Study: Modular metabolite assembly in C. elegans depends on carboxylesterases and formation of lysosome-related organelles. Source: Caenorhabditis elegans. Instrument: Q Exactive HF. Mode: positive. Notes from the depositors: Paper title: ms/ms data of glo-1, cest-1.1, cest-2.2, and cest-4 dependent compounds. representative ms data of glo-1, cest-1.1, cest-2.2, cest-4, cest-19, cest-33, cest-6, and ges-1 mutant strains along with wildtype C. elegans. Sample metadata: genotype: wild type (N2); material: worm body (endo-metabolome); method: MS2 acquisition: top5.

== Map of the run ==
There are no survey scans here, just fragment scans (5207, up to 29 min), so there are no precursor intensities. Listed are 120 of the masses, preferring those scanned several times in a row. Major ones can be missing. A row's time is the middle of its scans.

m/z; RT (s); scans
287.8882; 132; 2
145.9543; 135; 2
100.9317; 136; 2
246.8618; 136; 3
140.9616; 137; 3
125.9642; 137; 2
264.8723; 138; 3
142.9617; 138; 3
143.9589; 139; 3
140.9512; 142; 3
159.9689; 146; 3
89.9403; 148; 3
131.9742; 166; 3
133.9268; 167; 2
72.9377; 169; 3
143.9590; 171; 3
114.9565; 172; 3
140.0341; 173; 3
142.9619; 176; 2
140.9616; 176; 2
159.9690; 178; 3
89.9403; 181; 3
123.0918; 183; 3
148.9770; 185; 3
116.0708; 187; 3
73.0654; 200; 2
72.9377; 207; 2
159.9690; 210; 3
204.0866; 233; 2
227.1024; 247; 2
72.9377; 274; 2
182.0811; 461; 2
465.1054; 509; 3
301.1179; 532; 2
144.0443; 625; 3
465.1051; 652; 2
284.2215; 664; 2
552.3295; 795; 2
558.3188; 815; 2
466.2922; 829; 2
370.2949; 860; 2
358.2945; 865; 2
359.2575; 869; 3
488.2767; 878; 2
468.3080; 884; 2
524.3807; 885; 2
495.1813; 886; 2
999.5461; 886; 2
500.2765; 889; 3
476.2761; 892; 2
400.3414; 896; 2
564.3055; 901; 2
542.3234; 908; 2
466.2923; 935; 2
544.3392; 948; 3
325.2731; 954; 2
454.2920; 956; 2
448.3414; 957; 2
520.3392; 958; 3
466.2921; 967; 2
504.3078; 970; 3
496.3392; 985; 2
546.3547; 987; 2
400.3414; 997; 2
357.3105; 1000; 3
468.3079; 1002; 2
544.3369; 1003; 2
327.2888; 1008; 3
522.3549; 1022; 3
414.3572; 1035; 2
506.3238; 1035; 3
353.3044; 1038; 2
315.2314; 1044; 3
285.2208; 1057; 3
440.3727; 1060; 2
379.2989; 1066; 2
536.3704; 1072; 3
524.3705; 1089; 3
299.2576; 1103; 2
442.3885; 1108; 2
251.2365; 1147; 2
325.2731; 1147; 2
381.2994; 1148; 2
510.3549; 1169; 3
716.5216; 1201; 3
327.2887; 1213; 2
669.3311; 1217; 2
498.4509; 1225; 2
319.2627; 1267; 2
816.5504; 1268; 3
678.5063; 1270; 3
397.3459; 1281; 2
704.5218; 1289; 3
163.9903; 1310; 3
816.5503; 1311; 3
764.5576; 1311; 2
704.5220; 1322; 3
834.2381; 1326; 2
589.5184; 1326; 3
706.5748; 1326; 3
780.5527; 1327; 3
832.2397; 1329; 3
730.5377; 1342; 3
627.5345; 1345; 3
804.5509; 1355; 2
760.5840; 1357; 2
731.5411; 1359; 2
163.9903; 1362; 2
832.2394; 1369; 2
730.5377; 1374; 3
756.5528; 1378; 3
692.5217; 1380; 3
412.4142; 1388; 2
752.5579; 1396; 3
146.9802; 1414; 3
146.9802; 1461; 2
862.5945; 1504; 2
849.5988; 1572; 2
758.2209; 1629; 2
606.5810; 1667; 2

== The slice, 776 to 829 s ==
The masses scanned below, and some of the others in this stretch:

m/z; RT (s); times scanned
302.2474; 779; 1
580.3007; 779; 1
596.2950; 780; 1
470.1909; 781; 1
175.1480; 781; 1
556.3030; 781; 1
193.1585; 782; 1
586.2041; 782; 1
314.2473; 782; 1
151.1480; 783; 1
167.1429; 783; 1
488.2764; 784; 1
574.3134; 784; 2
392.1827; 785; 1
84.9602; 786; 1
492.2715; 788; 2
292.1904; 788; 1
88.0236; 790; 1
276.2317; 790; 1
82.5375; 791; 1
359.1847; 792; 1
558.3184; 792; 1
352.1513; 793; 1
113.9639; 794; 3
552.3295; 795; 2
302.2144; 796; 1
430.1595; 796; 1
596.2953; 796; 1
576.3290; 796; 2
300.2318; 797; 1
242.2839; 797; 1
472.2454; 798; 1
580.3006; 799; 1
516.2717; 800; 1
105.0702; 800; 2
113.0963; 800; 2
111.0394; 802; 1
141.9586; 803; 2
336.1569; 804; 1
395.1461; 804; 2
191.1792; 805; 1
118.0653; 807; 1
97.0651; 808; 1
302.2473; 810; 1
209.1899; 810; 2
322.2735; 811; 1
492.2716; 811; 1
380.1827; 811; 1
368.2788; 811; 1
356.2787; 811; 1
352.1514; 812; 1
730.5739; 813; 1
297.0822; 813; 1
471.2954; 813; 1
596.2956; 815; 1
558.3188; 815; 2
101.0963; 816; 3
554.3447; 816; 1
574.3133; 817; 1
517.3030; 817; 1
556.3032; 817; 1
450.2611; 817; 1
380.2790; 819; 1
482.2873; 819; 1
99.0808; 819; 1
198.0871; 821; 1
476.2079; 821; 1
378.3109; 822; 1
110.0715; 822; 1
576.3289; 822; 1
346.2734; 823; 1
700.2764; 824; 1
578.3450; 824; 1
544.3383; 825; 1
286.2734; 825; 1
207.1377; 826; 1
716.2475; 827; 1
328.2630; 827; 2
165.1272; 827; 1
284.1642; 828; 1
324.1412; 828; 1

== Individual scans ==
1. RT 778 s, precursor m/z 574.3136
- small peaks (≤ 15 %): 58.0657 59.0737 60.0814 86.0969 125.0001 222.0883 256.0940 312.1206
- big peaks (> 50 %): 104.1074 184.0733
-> C28H49NO9P+; most likely C28H48NO9P as [M+H]+. No structure assigned. (p = 0.90).
Annotated peaks: 58.0657 C3H8N+; 60.0814 C3H10N+; 86.0969 C5H12N+; 104.1074 C5H14NO+; 125.0001 C2H6O4P+; 184.0733 C5H15NO4P+

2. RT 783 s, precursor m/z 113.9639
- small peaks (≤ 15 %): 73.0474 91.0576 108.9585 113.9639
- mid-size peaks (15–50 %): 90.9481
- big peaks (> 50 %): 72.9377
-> Reads as inorganic or metal-containing ion. (p = 0.65)

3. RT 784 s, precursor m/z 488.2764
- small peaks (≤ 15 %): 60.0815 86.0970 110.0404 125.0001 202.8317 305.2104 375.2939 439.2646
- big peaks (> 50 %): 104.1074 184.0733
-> [M+H]+ of LPC 16:4, C24H42NO7P (rule-based lipid annotation).
Annotated peaks: 86.0970 C5H12N+; 104.1074 C5H14NO+; 125.0001 C2H6O4P+; 184.0733 C5H15NO4P+

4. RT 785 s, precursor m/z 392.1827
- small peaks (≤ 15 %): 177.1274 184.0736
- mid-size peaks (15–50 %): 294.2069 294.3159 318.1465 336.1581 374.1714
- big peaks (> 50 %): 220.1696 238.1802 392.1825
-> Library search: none. No formula scored well. Precursor loses H3PO4 to 294.2069.

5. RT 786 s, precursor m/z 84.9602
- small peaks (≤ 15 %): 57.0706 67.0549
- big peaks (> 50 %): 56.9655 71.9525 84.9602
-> Reads as inorganic or metal-containing ion. (p = 0.80)

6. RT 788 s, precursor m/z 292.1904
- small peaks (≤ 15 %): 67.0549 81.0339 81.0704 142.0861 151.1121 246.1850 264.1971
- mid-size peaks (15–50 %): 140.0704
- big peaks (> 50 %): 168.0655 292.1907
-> Ion formula C17H26NO3+; adduct and structure open. (p = 0.97).
Annotated peaks: 67.0549 C5H7+; 81.0339 C5H5O+; 81.0704 C6H9+; 140.0704 C7H10NO2+; 142.0861 C7H12NO2+; 151.1121 C10H15O+; 168.0655 C8H10NO3+; 264.1971 C16H26NO2+; 292.1907 C17H26NO3+ (precursor)
Structure candidates for C17H25NO3 [M+H]+, most likely first: CCCCCC=CC=CC(O)=C1C(=O)C(CC)N(C)C1=O (in silico) (0.10); other (0.90)

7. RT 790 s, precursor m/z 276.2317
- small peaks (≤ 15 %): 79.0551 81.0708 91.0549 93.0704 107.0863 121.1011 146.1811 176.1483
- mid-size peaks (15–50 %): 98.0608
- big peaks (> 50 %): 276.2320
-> Ion formula C18H30NO+; adduct and structure open. (p = 0.96).
Annotated peaks: 79.0551 C6H7+; 81.0708 C6H9+; 91.0549 C7H7+; 93.0704 C7H9+; 98.0608 C5H8NO+; 107.0863 C8H11+; 121.1011 C9H13+; 276.2320 C18H30NO+ (precursor)

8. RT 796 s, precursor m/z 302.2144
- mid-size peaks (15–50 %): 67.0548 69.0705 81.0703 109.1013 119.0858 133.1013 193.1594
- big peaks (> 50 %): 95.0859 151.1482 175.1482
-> Best ion formula, uncertain: C16H32NO2S+. (p = 0.76).
Annotated peaks: 67.0548 C5H7+; 69.0705 C5H9+; 81.0703 C6H9+; 95.0859 C7H11+; 109.1013 C8H13+; 119.0858 C9H11+; 133.1013 C10H13+; 151.1482 C11H19+; 175.1482 C13H19+; 193.1594 C13H21O+

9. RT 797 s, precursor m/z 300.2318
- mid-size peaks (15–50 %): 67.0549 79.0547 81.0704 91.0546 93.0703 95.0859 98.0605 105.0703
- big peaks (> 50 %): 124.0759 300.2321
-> Ion formula C20H30NO+; adduct and structure open. (p = 0.93).
Annotated peaks: 67.0549 C5H7+; 79.0547 C6H7+; 81.0704 C6H9+; 91.0546 C7H7+; 93.0703 C7H9+; 95.0859 C7H11+; 98.0605 C5H8NO+; 105.0703 C8H9+; 124.0759 C7H10NO+; 300.2321 C20H30NO+ (precursor)

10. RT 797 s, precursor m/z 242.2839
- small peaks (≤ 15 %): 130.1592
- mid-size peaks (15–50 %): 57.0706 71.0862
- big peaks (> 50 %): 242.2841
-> Ion formula C16H36N+; adduct and structure open. (p = 1.00). Likely class: Organonitrogen compounds.
Annotated peaks: 57.0706 C4H9+; 71.0862 C5H11+; 130.1592 C8H20N+; 242.2841 C16H36N+ (precursor)

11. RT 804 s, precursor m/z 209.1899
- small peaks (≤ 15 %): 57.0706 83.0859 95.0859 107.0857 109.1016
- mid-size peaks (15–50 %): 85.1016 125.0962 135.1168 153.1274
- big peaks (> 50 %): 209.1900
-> Ion formula C14H25O+; adduct and structure open. (p = 1.00).
Annotated peaks: 57.0706 C4H9+; 83.0859 C6H11+; 85.1016 C6H13+; 95.0859 C7H11+; 107.0857 C8H11+; 109.1016 C8H13+; 125.0962 C8H13O+; 135.1168 C10H15+; 153.1274 C10H17O+; 209.1900 C14H25O+ (precursor)

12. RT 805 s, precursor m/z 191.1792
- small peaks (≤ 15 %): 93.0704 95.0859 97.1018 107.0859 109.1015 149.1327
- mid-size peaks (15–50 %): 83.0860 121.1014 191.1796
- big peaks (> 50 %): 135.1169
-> Ion formula C14H23+; adduct and structure open. (p = 1.00).
Annotated peaks: 83.0860 C6H11+; 93.0704 C7H9+; 95.0859 C7H11+; 97.1018 C7H13+; 107.0859 C8H11+; 109.1015 C8H13+; 121.1014 C9H13+; 135.1169 C10H15+; 149.1327 C11H17+; 191.1796 C14H23+ (precursor)

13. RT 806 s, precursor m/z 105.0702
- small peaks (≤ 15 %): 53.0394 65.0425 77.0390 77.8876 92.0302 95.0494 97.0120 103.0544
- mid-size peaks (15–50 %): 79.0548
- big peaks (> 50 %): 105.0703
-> Ion formula C8H9+; adduct and structure open.

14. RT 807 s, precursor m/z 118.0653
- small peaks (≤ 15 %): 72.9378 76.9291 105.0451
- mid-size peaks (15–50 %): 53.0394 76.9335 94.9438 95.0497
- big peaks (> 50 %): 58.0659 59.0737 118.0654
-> Ion formula C8H8N+; adduct and structure open.

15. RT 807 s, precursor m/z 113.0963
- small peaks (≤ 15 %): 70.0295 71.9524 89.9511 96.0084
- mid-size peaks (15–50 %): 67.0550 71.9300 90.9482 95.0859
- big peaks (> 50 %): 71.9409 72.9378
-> Best ion formula, uncertain: C7H13O+. Some main peaks are unassigned, so the spectrum may be mixed.

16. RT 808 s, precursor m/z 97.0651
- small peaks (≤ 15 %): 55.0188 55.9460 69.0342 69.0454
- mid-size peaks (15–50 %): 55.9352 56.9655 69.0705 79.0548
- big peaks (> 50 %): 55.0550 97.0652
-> Best ion formula, uncertain: C6H9O+. (p = 0.81).
Annotated peaks: 55.0188 C3H3O+; 55.0550 C4H7+; 69.0342 C4H5O+; 69.0705 C5H9+; 79.0548 C6H7+; 97.0652 C6H9O+ (precursor)

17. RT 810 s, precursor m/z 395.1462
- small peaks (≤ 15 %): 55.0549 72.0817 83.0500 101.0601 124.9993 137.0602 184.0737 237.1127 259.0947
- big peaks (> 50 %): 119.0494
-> Best ion formula, uncertain: C21H24NaO6+. (p = 0.71).
Annotated peaks: 55.0549 C4H7+; 83.0500 C5H7O+; 101.0601 C5H9O2+; 119.0494 C8H7O+; 137.0602 C8H9O2+; 237.1127 C13H17O4+; 259.0947 C13H16NaO4+
Structure candidates for C21H24O6 [M+Na]+, most likely first: Cc1ccc(C(=O)OCC(CO)(CO)COC(=O)c2ccc(C)cc2)cc1 (in silico) (0.12); other (0.88)

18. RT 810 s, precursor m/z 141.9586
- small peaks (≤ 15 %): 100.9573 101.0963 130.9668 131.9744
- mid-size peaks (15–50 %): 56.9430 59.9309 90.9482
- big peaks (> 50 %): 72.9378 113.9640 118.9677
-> Reads as inorganic or metal-containing ion. (p = 0.80)

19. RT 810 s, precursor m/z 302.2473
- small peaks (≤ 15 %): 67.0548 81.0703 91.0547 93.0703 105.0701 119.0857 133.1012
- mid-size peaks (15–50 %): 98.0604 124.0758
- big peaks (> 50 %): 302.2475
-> Ion formula C20H32NO+; adduct and structure open. (p = 0.98).
Annotated peaks: 67.0548 C5H7+; 81.0703 C6H9+; 91.0547 C7H7+; 93.0703 C7H9+; 98.0604 C5H8NO+; 105.0701 C8H9+; 119.0857 C9H11+; 124.0758 C7H10NO+; 133.1012 C10H13+; 302.2475 C20H32NO+ (precursor)

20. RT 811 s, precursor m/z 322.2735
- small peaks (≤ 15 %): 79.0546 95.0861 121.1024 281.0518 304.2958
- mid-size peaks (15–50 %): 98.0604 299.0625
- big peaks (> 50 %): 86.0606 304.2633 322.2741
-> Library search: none. No formula scored well. Precursor loses H2O to 304.2633. Fragments with one fitting formula: 98.0604 C5H8NO+, 95.0861 C7H11+, 86.0606 C4H8NO+, 79.0546 C6H7+.

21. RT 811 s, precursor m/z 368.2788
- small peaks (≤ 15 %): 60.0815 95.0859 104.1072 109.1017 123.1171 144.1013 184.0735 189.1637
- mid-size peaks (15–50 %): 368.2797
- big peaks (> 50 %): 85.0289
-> Ion formula C21H38NO4+; adduct and structure open. (p = 1.00). Likely class: Fatty Acyls.
Annotated peaks: 60.0815 C3H10N+; 85.0289 C4H5O2+; 95.0859 C7H11+; 104.1072 C5H14NO+; 189.1637 C14H21+; 368.2797 C21H38NO4+ (precursor)

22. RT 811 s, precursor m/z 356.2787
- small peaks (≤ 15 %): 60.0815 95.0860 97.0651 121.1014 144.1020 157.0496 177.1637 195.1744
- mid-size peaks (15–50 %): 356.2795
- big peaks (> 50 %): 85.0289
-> acylcarnitine; CAR 13:1; C20H37NO4; [M+H]+.
Annotated peaks: 60.0815 C3H10N+; 85.0289 C4H5O2+; 157.0496 C7H9O4+; 177.1637 C13H21+; 195.1744 C13H23O+; 356.2795 C20H38NO4+ (precursor)

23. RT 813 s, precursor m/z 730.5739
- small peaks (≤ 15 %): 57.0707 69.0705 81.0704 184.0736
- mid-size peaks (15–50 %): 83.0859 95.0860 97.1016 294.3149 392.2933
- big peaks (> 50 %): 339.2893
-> Ion formula C41H81NO7P+; adduct and structure open. (p = 1.00).
Annotated peaks: 57.0707 C4H9+; 69.0705 C5H9+; 81.0704 C6H9+; 83.0859 C6H11+; 95.0860 C7H11+; 97.1016 C7H13+; 184.0736 C5H15NO4P+; 392.2933 C20H43NO4P+

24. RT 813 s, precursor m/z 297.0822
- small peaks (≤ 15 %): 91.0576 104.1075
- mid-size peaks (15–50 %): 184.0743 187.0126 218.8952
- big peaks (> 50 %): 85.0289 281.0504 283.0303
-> Best ion formula, uncertain: C12H13F3N2NaO2+.

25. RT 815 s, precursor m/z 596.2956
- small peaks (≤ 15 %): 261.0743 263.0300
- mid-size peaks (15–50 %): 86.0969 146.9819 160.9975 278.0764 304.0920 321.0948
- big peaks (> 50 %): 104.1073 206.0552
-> Best ion formula, uncertain: C28H48NNaO9P+. (p = 0.68).
Annotated peaks: 86.0969 C5H12N+; 104.1073 C5H14NO+; 146.9819 C2H5NaO4P+; 160.9975 C3H7NaO4P+; 206.0552 C5H14NNaO4P+; 263.0300 C7H13NaO7P+

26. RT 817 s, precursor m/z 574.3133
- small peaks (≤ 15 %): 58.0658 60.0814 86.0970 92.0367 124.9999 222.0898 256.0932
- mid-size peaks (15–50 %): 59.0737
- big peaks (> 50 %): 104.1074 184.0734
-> Ion formula C28H49NO9P+; adduct and structure open. (p = 1.00).
Annotated peaks: 58.0658 C3H8N+; 60.0814 C3H10N+; 86.0970 C5H12N+; 104.1074 C5H14NO+; 124.9999 C2H6O4P+; 184.0734 C5H15NO4P+; 222.0898 C8H17NO4P+

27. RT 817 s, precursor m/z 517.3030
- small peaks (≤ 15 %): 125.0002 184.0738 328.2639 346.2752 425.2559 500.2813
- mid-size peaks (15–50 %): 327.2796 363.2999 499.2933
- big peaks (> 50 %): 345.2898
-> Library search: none. Candidate ion formulas, none certain: C30H42N2NaO4+ 0.39.

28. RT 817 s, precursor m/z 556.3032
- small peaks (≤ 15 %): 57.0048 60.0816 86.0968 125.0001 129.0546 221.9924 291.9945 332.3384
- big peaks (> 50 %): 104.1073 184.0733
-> Ion formula C28H47NO8P+; adduct and structure open. (p = 0.99). Likely class: Glycerophospholipids.
Annotated peaks: 60.0816 C3H10N+; 86.0968 C5H12N+; 104.1073 C5H14NO+; 184.0733 C5H15NO4P+

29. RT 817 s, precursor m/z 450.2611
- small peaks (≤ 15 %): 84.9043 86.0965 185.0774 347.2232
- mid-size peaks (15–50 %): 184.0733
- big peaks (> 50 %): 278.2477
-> Best ion formula, uncertain: C21H41NO7P+.

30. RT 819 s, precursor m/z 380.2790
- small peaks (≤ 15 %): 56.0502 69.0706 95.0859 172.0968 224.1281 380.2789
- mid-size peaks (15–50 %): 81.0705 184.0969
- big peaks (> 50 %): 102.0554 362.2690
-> Ion formula C22H38NO4+; adduct and structure open. (p = 0.99).
Annotated peaks: 56.0502 C3H6N+; 69.0706 C5H9+; 81.0705 C6H9+; 95.0859 C7H11+; 102.0554 C4H8NO2+; 172.0968 C8H14NO3+; 184.0969 C9H14NO3+; 224.1281 C12H18NO3+; 362.2690 C22H36NO3+; 380.2789 C22H38NO4+ (precursor)

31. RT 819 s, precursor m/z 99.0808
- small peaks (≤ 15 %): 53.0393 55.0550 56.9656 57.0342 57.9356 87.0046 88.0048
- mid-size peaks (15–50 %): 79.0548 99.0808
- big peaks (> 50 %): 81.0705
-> C6H11O+; most likely C6H10O as [M+H]+. No structure assigned. (p = 0.79).
Annotated peaks: 53.0393 C4H5+; 55.0550 C4H7+; 57.0342 C3H5O+; 81.0705 C6H9+; 99.0808 C6H11O+ (precursor)
Structure candidates for C6H10O [M+H]+, most likely first: Cyclohexanone, O=C1CCCCC1 (0.10); other (0.90)

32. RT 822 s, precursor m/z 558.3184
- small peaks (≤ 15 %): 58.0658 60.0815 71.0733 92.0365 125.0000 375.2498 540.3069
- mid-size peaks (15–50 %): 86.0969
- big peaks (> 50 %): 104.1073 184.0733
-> A weak lead: LPC 20:5;O, C28H48NO8P, [M+H]+. (p = 0.67).
Annotated peaks: 86.0969 C5H12N+; 104.1073 C5H14NO+; 125.0000 C2H6O4P+; 184.0733 C5H15NO4P+

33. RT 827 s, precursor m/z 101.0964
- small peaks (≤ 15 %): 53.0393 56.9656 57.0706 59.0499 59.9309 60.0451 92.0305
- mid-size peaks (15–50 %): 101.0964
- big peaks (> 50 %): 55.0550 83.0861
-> C6H13O+; most likely C6H12O as [M+H]+. No structure assigned. (p = 0.74).
Annotated peaks: 55.0550 C4H7+; 59.0499 C3H7O+; 83.0861 C6H11+; 101.0964 C6H13O+ (precursor)

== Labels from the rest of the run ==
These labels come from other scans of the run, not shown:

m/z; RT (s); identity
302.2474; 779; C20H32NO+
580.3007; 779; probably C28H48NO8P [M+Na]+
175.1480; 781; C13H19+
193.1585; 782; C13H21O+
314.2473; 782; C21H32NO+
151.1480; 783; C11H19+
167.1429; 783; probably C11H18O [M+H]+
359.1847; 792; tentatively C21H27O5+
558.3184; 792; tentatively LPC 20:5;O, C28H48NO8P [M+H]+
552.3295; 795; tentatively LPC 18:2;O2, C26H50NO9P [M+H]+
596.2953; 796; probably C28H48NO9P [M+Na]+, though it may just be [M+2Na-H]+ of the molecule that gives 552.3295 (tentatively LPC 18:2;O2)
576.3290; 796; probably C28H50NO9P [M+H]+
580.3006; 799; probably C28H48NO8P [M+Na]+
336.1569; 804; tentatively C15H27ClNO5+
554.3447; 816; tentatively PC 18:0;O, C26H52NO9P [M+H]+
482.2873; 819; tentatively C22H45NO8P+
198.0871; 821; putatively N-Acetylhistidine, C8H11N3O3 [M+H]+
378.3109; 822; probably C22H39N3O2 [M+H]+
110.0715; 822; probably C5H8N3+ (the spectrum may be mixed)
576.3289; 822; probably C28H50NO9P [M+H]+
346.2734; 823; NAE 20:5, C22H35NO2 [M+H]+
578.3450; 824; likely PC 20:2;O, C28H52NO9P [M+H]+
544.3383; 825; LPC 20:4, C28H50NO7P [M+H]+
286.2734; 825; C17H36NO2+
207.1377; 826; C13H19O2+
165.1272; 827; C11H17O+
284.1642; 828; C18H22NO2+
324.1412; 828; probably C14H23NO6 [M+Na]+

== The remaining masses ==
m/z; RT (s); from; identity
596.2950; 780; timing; probably [M+Na]+ of the molecule that gives 574.3134 (C28H48NO9P)
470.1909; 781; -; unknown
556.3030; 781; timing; probably [M+H-H2O]+ of the molecule that gives 574.3134 (C28H48NO9P)
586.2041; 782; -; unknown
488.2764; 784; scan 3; LPC 16:4, C24H42NO7P [M+H]+
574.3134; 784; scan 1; probably C28H48NO9P [M+H]+
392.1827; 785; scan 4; unknown
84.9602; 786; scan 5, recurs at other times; probably an inorganic or metal-containing ion (perhaps background, or a peak's tail)
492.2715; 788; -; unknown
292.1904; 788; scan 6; C17H26NO3+
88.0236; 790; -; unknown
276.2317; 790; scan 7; C18H30NO+
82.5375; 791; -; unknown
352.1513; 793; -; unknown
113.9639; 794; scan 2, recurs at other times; probably an inorganic or metal-containing ion (perhaps background, or a peak's tail)
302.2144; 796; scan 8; tentatively C16H32NO2S+
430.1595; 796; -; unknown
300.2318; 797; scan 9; C20H30NO+
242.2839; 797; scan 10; C16H36N+
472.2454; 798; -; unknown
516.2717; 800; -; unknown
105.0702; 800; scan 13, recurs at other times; probably C8H9+ (perhaps background, or a peak's tail)
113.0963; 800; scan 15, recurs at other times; tentatively C7H13O+ (the spectrum may be mixed) (perhaps background, or a peak's tail)
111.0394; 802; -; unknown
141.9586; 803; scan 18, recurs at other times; probably an inorganic or metal-containing ion (perhaps background, or a peak's tail)
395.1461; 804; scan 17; tentatively C21H24NaO6+
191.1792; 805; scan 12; C14H23+
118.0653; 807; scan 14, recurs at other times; probably C8H8N+ (perhaps background, or a peak's tail)
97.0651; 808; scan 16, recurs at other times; tentatively C6H9O+ (perhaps background, or a peak's tail)
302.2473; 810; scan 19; C20H32NO+
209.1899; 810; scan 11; C14H25O+
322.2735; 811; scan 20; unknown
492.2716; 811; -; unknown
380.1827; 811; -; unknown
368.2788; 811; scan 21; C21H38NO4+
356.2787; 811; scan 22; CAR 13:1, C20H37NO4 [M+H]+
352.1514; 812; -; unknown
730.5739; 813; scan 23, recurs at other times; C41H81NO7P+ (perhaps background, or a peak's tail)
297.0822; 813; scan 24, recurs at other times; tentatively C12H13F3N2NaO2+ (perhaps background, or a peak's tail)
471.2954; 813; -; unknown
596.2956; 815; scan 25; tentatively C28H48NNaO9P+
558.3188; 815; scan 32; tentatively LPC 20:5;O, C28H48NO8P [M+H]+
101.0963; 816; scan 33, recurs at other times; probably C6H12O [M+H]+ (perhaps background, or a peak's tail)
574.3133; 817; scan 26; C28H49NO9P+
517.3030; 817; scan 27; unknown
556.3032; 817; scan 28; C28H47NO8P+
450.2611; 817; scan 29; tentatively C21H41NO7P+
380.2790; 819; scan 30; C22H38NO4+
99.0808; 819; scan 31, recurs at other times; probably C6H10O [M+H]+ (perhaps background, or a peak's tail)
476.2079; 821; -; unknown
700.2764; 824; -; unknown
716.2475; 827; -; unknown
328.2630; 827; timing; probably [M+H-H2O]+ of the molecule that gives 346.2734 (NAE 20:5)

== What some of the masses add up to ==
- At 784 s, 3 masses probably come from one molecule, C28H48NO9P: 574.3134 [M+H]+, 596.2950 [M+Na]+ and 556.3030 [M+H-H2O]+.
- At 823 s, 2 masses probably come from one molecule, NAE 20:5 (C22H35NO2): 346.2734 [M+H]+ and 328.2630 [M+H-H2O]+.